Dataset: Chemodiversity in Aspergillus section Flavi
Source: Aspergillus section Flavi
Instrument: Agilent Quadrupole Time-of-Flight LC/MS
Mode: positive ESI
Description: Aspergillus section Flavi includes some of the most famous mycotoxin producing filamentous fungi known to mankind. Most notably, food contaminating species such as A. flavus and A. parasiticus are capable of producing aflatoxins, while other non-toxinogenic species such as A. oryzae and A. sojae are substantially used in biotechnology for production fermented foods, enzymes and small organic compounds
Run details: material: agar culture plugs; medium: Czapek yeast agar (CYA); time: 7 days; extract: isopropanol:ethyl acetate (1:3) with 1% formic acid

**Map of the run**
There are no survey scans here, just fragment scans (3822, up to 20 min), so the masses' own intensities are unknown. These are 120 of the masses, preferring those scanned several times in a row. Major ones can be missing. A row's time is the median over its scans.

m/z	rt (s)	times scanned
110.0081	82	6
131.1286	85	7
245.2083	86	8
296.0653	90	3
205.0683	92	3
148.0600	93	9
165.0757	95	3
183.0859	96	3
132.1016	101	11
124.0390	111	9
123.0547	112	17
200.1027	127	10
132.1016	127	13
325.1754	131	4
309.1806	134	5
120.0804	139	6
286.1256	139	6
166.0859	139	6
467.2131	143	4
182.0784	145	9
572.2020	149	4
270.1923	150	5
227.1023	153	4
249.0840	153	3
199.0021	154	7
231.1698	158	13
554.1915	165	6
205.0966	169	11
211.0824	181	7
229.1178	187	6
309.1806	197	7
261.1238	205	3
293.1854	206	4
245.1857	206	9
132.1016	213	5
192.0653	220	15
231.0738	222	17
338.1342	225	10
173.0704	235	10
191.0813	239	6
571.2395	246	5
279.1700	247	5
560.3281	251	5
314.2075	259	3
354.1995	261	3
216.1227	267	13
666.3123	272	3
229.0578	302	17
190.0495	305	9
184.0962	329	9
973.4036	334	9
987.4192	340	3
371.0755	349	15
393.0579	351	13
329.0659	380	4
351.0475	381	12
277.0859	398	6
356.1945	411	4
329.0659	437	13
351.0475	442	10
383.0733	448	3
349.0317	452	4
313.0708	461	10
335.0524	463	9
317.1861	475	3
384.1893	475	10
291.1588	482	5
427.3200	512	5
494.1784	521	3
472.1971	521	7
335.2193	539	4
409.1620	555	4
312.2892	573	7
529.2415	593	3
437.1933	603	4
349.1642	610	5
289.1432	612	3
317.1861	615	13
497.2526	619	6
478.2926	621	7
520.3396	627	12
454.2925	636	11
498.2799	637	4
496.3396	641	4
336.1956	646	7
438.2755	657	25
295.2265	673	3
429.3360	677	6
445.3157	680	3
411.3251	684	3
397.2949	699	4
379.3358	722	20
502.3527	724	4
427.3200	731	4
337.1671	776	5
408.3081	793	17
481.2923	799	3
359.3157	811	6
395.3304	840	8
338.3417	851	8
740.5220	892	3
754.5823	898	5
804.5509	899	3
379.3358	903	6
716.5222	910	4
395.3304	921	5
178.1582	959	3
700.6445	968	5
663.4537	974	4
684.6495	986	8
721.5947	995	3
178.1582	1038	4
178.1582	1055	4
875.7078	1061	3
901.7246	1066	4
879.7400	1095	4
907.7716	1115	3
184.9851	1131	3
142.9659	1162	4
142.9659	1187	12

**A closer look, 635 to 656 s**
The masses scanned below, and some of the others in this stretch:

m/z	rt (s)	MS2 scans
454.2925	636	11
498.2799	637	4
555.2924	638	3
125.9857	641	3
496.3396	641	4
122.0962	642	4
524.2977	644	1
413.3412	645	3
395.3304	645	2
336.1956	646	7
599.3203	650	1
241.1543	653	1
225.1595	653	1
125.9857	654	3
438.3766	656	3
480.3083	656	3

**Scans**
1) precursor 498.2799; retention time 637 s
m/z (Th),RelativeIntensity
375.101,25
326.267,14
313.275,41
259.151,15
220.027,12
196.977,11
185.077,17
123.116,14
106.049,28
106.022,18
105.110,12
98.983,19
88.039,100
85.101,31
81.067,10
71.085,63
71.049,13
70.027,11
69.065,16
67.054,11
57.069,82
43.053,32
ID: Tentatively the lipid LPS 16:0 (C22H44NO9P, [M+H]+). A better scan would help confirm this.
Peak formulas, by exact mass: m/z 43.053 C3H7+ | m/z 57.069 C4H9+ | m/z 67.054 C5H7+ | m/z 71.049 C4H7O+ | m/z 71.085 C5H11+ | m/z 85.101 C6H13+ | m/z 88.039 C3H6NO2+ | m/z 98.983 H4O4P+ | m/z 106.049 C3H8NO3+ | m/z 123.116 C9H15+ | m/z 313.275 C19H37O3+ | m/z 326.267 C19H36NO3+

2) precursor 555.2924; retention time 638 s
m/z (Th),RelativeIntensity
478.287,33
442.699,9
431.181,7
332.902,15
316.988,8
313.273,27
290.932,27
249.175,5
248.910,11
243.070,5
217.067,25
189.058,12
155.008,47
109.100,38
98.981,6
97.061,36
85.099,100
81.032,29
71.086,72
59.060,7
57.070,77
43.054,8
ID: Tentative composition C30H44NaO8+.

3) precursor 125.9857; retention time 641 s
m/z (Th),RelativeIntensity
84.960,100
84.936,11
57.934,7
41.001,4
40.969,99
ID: Reads as inorganic or metal-containing ion. A better scan would help confirm this.

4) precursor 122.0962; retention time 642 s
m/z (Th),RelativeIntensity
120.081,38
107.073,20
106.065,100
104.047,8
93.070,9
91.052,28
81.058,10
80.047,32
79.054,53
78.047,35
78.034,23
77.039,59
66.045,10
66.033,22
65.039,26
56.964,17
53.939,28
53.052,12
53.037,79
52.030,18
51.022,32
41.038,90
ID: Ion formula C8H12N+; adduct and structure open. Likely class: Pyridines and derivatives.
Peak formulas, by exact mass: m/z 41.038 C3H5+ (loss of C5H7N) | m/z 51.022 C4H3+ (loss of C4H9N) | m/z 65.039 C5H5+ (loss of C3H7N) | m/z 66.033 C4H4N+ (loss of C4H8) | m/z 77.039 C6H5+ (loss of C2H7N) | m/z 78.034 C5H4N+ (loss of C3H8) | m/z 79.054 C6H7+ (loss of C2H5N) | m/z 93.070 C7H9+ (loss of CH3N) | m/z 106.065 C7H8N+ (loss of CH4) | m/z 107.073 C7H9N+•

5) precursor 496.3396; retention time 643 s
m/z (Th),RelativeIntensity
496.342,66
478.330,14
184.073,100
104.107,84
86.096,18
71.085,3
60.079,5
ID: Fragments are those of a lysophosphatidylcholine. Mass fits LPC 16:0, C24H50NO7P, as [M+H]+. The spectrum gives chain length, not branching or attachment site.
Peak formulas, by exact mass: m/z 86.096 C5H12N+ | m/z 104.107 C5H14NO+ | m/z 184.073 C5H15NO4P+ | m/z 478.330 C24H49NO6P+ (loss of H2O) | m/z 496.342 C24H51NO7P+ precursor

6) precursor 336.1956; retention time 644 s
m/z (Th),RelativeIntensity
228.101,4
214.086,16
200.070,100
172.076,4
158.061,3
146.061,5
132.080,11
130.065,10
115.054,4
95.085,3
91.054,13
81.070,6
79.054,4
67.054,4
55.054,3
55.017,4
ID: [M+H]+ of C22H25NO2; a weak lead is CC=CC1Oc2c(-c3ccccc3)c[nH]c(=O)c2C2C(C)CCCC12 or something close to it.
Peak formulas, by exact mass: m/z 81.070 C6H9+ | m/z 91.054 C7H7+ | m/z 115.054 C9H7+ | m/z 130.065 C9H8N+ | m/z 132.080 C9H10N+ | m/z 200.070 C12H10NO2+ | m/z 214.086 C13H12NO2+ | m/z 228.101 C14H14NO2+
Structure candidates for C22H25NO2 [M+H]+, most likely first: CC=CC1Oc2c(-c3ccccc3)c[nH]c(=O)c2C2C(C)CCCC12, p=24% | CC1CCCC2C=CC(C)C3(C(=O)NC=C(c4ccccc4)C3=O)C12, p=13% | CC=CC1Oc2c(-c3ccccc3)c[nH]c(=O)c2C2CC(C)CCC12, p=3% | C=C1CC(C)CC2(C)C(C)Oc3c(-c4ccccc4)c[nH]c(=O)c3C12 (in silico), p=3% | something else, p=57%

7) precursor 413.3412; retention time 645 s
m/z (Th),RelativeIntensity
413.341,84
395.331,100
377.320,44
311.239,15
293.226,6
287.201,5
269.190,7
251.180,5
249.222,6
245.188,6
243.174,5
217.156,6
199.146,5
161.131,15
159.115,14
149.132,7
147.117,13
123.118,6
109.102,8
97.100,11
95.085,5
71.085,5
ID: Likely formula C28H44O2 ([M+H]+, ion C28H45O2+). Likely class: Steroids and steroid derivatives.
Peak formulas, by exact mass: m/z 71.085 C5H11+ | m/z 95.085 C7H11+ | m/z 97.100 C7H13+ | m/z 109.102 C8H13+ | m/z 147.117 C11H15+ | m/z 149.132 C11H17+ | m/z 243.174 C17H23O+ | m/z 245.188 C17H25O+ | m/z 269.190 C19H25O+ | m/z 287.201 C19H27O2+ | m/z 377.320 C28H41+ (loss of 2 H2O) | m/z 395.331 C28H43O+ (loss of H2O) | m/z 413.341 C28H45O2+ precursor
Structure candidates, most likely first: 1alpha-hydroxyvitamin D2, C=C1C(=CC=C2CCCC3(C)C2CCC3C(C)C=CC(C)C(C)C)CC(O)CC1O as [M+H]+, p=46% | Cerevisterol, CC(C)C(C)C=CC(C)C1CCC2C3=CC(O)C4(O)CC(O)CCC4(C)C3CCC21C as [M+H-H2O]+, p=6% | C=C1C(=CC=C2CCCC3(C)C2CCC3C(C)CCCC(C)(C)O)CC(O)CC1(C)O as [M+H-H2O]+, p=4% | something else, p=44%

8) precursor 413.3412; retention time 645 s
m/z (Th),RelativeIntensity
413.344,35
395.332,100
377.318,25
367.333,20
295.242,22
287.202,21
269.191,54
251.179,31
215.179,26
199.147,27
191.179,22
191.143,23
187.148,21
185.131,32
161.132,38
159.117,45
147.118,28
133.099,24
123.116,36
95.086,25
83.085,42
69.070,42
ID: Ion formula C28H45O2+; adduct and structure open. Likely class: Steroids and steroid derivatives.
Peak formulas, by exact mass: m/z 69.070 C5H9+ | m/z 83.085 C6H11+ | m/z 95.086 C7H11+ | m/z 123.116 C9H15+ | m/z 159.117 C12H15+ | m/z 161.132 C12H17+ | m/z 187.148 C14H19+ | m/z 191.143 C13H19O+ | m/z 191.179 C14H23+ | m/z 215.179 C16H23+ | m/z 269.191 C19H25O+ | m/z 295.242 C22H31+ | m/z 377.318 C28H41+ (loss of 2 H2O) | m/z 395.332 C28H43O+ (loss of H2O) | m/z 413.344 C28H45O2+ precursor

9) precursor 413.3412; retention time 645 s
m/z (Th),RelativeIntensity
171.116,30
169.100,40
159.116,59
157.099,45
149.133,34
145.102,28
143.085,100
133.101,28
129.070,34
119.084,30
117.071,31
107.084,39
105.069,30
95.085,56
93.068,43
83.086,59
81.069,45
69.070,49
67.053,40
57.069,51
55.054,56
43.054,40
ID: Tentative composition C28H45O2+. Likely class: Steroids and steroid derivatives.
Peak formulas, by exact mass: m/z 43.054 C3H7+ | m/z 55.054 C4H7+ | m/z 57.069 C4H9+ | m/z 67.053 C5H7+ | m/z 69.070 C5H9+ | m/z 81.069 C6H9+ | m/z 83.086 C6H11+ | m/z 95.085 C7H11+ | m/z 105.069 C8H9+ | m/z 119.084 C9H11+ | m/z 129.070 C10H9+ | m/z 133.101 C10H13+ | m/z 143.085 C11H11+ | m/z 145.102 C11H13+ | m/z 149.133 C11H17+ | m/z 159.116 C12H15+ | m/z 169.100 C13H13+ | m/z 171.116 C13H15+
Structure candidates, most likely first: 1alpha-hydroxyvitamin D2, C=C1C(=CC=C2CCCC3(C)C2CCC3C(C)C=CC(C)C(C)C)CC(O)CC1O as [M+H]+, p=46% | C=C(CCC(C)C1C(O)CC2C3C(O)C=C4CC(O)CCC4(C)C3CCC21C)C(C)C as [M+H-H2O]+, p=4% | something else, p=50%

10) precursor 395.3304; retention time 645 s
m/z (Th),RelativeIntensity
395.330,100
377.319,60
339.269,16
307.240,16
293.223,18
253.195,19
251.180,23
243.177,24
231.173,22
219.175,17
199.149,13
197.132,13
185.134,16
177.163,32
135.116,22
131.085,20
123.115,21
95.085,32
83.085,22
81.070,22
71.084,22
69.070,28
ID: Appears at about the same time as scan 7, and together they fit one molecule, C28H44O2, as [M+H]+ there and [M+H-H2O]+ here. The ion is then C28H43O+.
Peak formulas, by exact mass: m/z 69.070 C5H9+ | m/z 81.070 C6H9+ | m/z 83.085 C6H11+ | m/z 95.085 C7H11+ | m/z 131.085 C10H11+ | m/z 135.116 C10H15+ | m/z 177.163 C13H21+ | m/z 197.132 C15H17+ | m/z 219.175 C15H23O+ | m/z 231.173 C16H23O+ | m/z 251.180 C19H23+ | m/z 253.195 C19H25+ | m/z 307.240 C23H31+ (loss of C5H12O) | m/z 339.269 C24H35O+ (loss of C4H8) | m/z 377.319 C28H41+ (loss of H2O) | m/z 395.330 C28H43O+ precursor

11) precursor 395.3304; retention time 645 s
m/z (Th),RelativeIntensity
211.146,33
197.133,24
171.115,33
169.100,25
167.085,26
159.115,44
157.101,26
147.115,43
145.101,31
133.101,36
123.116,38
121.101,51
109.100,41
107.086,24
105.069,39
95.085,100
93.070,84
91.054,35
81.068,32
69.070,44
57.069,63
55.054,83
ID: Comes out with scan 7, and the two masses fit one molecule, C28H44O2, as [M+H]+ there and [M+H-H2O]+ here. Without that clue: Ranked ion formulas (unconfirmed): C28H43O+, score 0.72. If C28H43O+: assigned ions: 169.100 C13H13+, 167.085 C13H11+, 157.101 C12H13+, 145.101 C11H13+, 133.101 C10H13+, 123.116 C9H15+, 121.101 C9H13+, 109.100 C8H13+, 107.086 C8H11+, 95.085 C7H11+, 93.070 C7H9+, 91.054 C7H7+, 69.070 C5H9+, 57.069 C4H9+, 55.054 C4H7+.

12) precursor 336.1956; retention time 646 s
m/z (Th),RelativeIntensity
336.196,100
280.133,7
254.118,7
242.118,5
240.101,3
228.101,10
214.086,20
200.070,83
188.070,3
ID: [M+H]+ of C22H25NO2; best candidate, uncertain: CC=CC1Oc2c(-c3ccccc3)c[nH]c(=O)c2C2C(C)CCCC12.
Peak formulas, by exact mass: m/z 200.070 C12H10NO2+ | m/z 214.086 C13H12NO2+ | m/z 228.101 C14H14NO2+ | m/z 242.118 C15H16NO2+ (loss of C7H10) | m/z 254.118 C16H16NO2+ (loss of C6H10) | m/z 280.133 C18H18NO2+ (loss of C4H8) | m/z 336.196 C22H26NO2+ precursor
Structure candidates for C22H25NO2 [M+H]+, most likely first: CC=CC1Oc2c(-c3ccccc3)c[nH]c(=O)c2C2C(C)CCCC12, p=59% | CC1CCCC2C=CC(C)C3(C(=O)NC=C(c4ccccc4)C3=O)C12, p=3% | something else, p=38%

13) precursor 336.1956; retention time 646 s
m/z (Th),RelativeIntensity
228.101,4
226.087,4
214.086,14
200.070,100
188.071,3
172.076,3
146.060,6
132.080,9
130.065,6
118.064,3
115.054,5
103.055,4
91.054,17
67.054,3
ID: [M+H]+ of C22H25NO2; a weak lead is CC=CC1Oc2c(-c3ccccc3)c[nH]c(=O)c2C2C(C)CCCC12 or something close to it.
Peak formulas, by exact mass: m/z 91.054 C7H7+ | m/z 115.054 C9H7+ | m/z 130.065 C9H8N+ | m/z 132.080 C9H10N+ | m/z 146.060 C9H8NO+ | m/z 200.070 C12H10NO2+ | m/z 214.086 C13H12NO2+ | m/z 226.087 C14H12NO2+
Structure candidates for C22H25NO2 [M+H]+, most likely first: CC=CC1Oc2c(-c3ccccc3)c[nH]c(=O)c2C2C(C)CCCC12, p=24% | CC1CCCC2C=CC(C)C3(C(=O)NC=C(c4ccccc4)C3=O)C12, p=13% | CC=CC1Oc2c(-c3ccccc3)c[nH]c(=O)c2C2CC(C)CCC12, p=3% | C=C1CC(C)CC2(C)C(C)Oc3c(-c4ccccc4)c[nH]c(=O)c3C12 (in silico), p=3% | something else, p=57%

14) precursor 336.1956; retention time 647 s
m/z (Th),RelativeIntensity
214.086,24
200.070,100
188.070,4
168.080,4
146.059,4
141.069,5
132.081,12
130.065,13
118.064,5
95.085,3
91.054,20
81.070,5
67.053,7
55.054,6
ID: [M+H]+ of C22H25NO2; a weak lead is CC=CC1Oc2c(-c3ccccc3)c[nH]c(=O)c2C2C(C)CCCC12 or something close to it.
Peak formulas, by exact mass: m/z 55.054 C4H7+ | m/z 67.053 C5H7+ | m/z 81.070 C6H9+ | m/z 91.054 C7H7+ | m/z 118.064 C8H8N+ | m/z 130.065 C9H8N+ | m/z 132.081 C9H10N+ | m/z 141.069 C11H9+ | m/z 200.070 C12H10NO2+ | m/z 214.086 C13H12NO2+
Structure candidates for C22H25NO2 [M+H]+, most likely first: CC=CC1Oc2c(-c3ccccc3)c[nH]c(=O)c2C2C(C)CCCC12, p=24% | CC1CCCC2C=CC(C)C3(C(=O)NC=C(c4ccccc4)C3=O)C12, p=13% | CC=CC1Oc2c(-c3ccccc3)c[nH]c(=O)c2C2CC(C)CCC12, p=3% | C=C1CC(C)CC2(C)C(C)Oc3c(-c4ccccc4)c[nH]c(=O)c3C12 (in silico), p=3% | something else, p=57%

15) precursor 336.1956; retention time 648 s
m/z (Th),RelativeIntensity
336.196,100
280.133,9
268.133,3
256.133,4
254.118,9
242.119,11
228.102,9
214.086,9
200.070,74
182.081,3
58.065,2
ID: [M+H]+ of C22H25NO2; best candidate, uncertain: CC=CC1Oc2c(-c3ccccc3)c[nH]c(=O)c2C2C(C)CCCC12.
Peak formulas, by exact mass: m/z 200.070 C12H10NO2+ | m/z 214.086 C13H12NO2+ | m/z 228.102 C14H14NO2+ | m/z 254.118 C16H16NO2+ (loss of C6H10) | m/z 256.133 C16H18NO2+ (loss of C6H8) | m/z 280.133 C18H18NO2+ (loss of C4H8) | m/z 336.196 C22H26NO2+ precursor
Structure candidates for C22H25NO2 [M+H]+, most likely first: CC=CC1Oc2c(-c3ccccc3)c[nH]c(=O)c2C2C(C)CCCC12, p=58% | CC1CCCC2C=CC(C)C3(C(=O)NC=C(c4ccccc4)C3=O)C12, p=3% | something else, p=39%

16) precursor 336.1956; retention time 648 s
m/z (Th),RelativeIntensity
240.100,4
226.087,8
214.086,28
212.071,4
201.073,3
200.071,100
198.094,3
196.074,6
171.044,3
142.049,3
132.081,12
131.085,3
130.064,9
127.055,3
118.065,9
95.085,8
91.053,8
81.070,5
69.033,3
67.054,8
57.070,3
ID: [M+H]+ of C22H25NO2; a weak lead is CC=CC1Oc2c(-c3ccccc3)c[nH]c(=O)c2C2C(C)CCCC12 or something close to it.
Peak formulas, by exact mass: m/z 67.054 C5H7+ | m/z 81.070 C6H9+ | m/z 91.053 C7H7+ | m/z 95.085 C7H11+ | m/z 118.065 C8H8N+ | m/z 130.064 C9H8N+ | m/z 132.081 C9H10N+ | m/z 200.071 C12H10NO2+ | m/z 214.086 C13H12NO2+ | m/z 226.087 C14H12NO2+
Structure candidates for C22H25NO2 [M+H]+, most likely first: CC=CC1Oc2c(-c3ccccc3)c[nH]c(=O)c2C2C(C)CCCC12, p=23% | CC1CCCC2C=CC(C)C3(C(=O)NC=C(c4ccccc4)C3=O)C12, p=13% | CC=CC1Oc2c(-c3ccccc3)c[nH]c(=O)c2C2CC(C)CCC12, p=3% | C=C1CC(C)CC2(C)C(C)Oc3c(-c4ccccc4)c[nH]c(=O)c3C12 (in silico), p=3% | something else, p=58%

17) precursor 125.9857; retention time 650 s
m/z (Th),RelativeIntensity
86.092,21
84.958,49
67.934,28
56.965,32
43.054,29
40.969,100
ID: Reads as inorganic or metal-containing ion.

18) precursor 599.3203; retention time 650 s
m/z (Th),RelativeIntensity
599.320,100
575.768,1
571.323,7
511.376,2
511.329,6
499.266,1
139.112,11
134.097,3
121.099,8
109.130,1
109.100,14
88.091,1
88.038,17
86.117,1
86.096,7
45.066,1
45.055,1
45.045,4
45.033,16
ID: Losses from the precursor: CO to 571.323. Low-mass fragments fit 139.112 C9H15O+, 109.100 C8H13+, 86.096 C5H12N+, 45.033 C2H5O+.

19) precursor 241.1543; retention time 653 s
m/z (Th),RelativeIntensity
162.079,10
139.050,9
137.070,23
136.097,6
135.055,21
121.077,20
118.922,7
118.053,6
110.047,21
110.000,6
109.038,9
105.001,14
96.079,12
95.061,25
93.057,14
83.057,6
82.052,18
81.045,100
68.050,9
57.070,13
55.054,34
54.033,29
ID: Tentative composition C12H21N2O3+.
Peak formulas, by exact mass: m/z 54.033 C3H4N+ | m/z 55.054 C4H7+ | m/z 57.070 C4H9+ | m/z 68.050 C4H6N+ | m/z 81.045 C4H5N2+ | m/z 93.057 C6H7N+• | m/z 95.061 C5H7N2+ | m/z 110.047 C5H6N2O+• | m/z 136.097 C5H14NO3+ | m/z 137.070 C7H9N2O+ | m/z 139.050 C6H7N2O2+
Structure candidates for C12H20N2O3 [M+H]+, most likely first: Neohydroxyaspergillic Acid, CC(C)Cc1ncc(C(O)C(C)C)n(O)c1=O, p=14% | something else, p=86%

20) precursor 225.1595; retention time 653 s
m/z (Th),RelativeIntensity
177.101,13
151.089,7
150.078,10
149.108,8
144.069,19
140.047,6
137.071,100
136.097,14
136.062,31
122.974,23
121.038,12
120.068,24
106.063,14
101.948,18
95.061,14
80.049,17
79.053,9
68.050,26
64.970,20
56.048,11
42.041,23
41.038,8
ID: Tentative composition C12H21N2O2+.
Peak formulas, by exact mass: m/z 41.038 C3H5+ | m/z 68.050 C4H6N+ | m/z 80.049 C5H6N+ | m/z 95.061 C5H7N2+ | m/z 120.068 C7H8N2+• | m/z 136.062 C7H8N2O+• | m/z 137.071 C7H9N2O+ (loss of C5H12O) | m/z 149.108 C9H13N2+ (loss of C3H8O2) | m/z 150.078 C8H10N2O+• | m/z 177.101 C10H13N2O+
Structure candidates for C12H20N2O2 [M+H]+, most likely first: Deoxyneo-beta-hydroxyaspergillic acid, CC(C)Cc1ncc(CC(C)(C)O)[nH]c1=O, p=11% | CC(C)Cc1ncc(CC(C)CO)[nH]c1=O (in silico), p=4% | CCC(C)c1ncc(C(C)C(C)O)[nH]c1=O (in silico), p=3% | something else, p=82%

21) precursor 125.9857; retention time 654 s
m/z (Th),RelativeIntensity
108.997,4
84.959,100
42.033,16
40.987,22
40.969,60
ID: Reads as inorganic or metal-containing ion.

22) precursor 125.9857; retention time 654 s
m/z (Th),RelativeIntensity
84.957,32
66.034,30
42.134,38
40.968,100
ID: Reads as inorganic or metal-containing ion. A better scan would help confirm this.

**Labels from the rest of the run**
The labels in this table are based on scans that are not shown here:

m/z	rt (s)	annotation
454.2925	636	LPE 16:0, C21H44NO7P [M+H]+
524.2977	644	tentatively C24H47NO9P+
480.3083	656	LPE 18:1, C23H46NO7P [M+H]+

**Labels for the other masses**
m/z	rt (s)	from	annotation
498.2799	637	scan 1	tentatively LPS 16:0, C22H44NO9P [M+H]+
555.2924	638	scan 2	tentatively C30H44NaO8+
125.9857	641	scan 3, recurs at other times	probably an inorganic or metal-containing ion (perhaps background, or a peak's tail)
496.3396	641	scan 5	LPC 16:0, C24H50NO7P [M+H]+
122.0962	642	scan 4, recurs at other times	C8H12N+ (perhaps background, or a peak's tail)
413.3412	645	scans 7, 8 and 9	probably C28H44O2 [M+H]+
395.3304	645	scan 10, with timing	probably [M+H-H2O]+ of the molecule that gives 413.3412 (C28H44O2)
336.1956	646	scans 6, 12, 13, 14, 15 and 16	tentatively CC=CC1Oc2c(-c3ccccc3)c[nH]c(=O)c2C2C(C)CCCC12 or an isomer, C22H25NO2 [M+H]+
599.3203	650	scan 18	unknown
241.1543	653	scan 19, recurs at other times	tentatively C12H21N2O3+ (perhaps background, or a peak's tail)
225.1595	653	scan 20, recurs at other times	tentatively C12H21N2O2+ (perhaps background, or a peak's tail)
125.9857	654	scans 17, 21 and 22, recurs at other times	probably an inorganic or metal-containing ion (perhaps background, or a peak's tail)
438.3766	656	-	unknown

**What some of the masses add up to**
- At 645 s, 2 masses probably come from one molecule, C28H44O2: 413.3412 [M+H]+ and 395.3304 [M+H-H2O]+.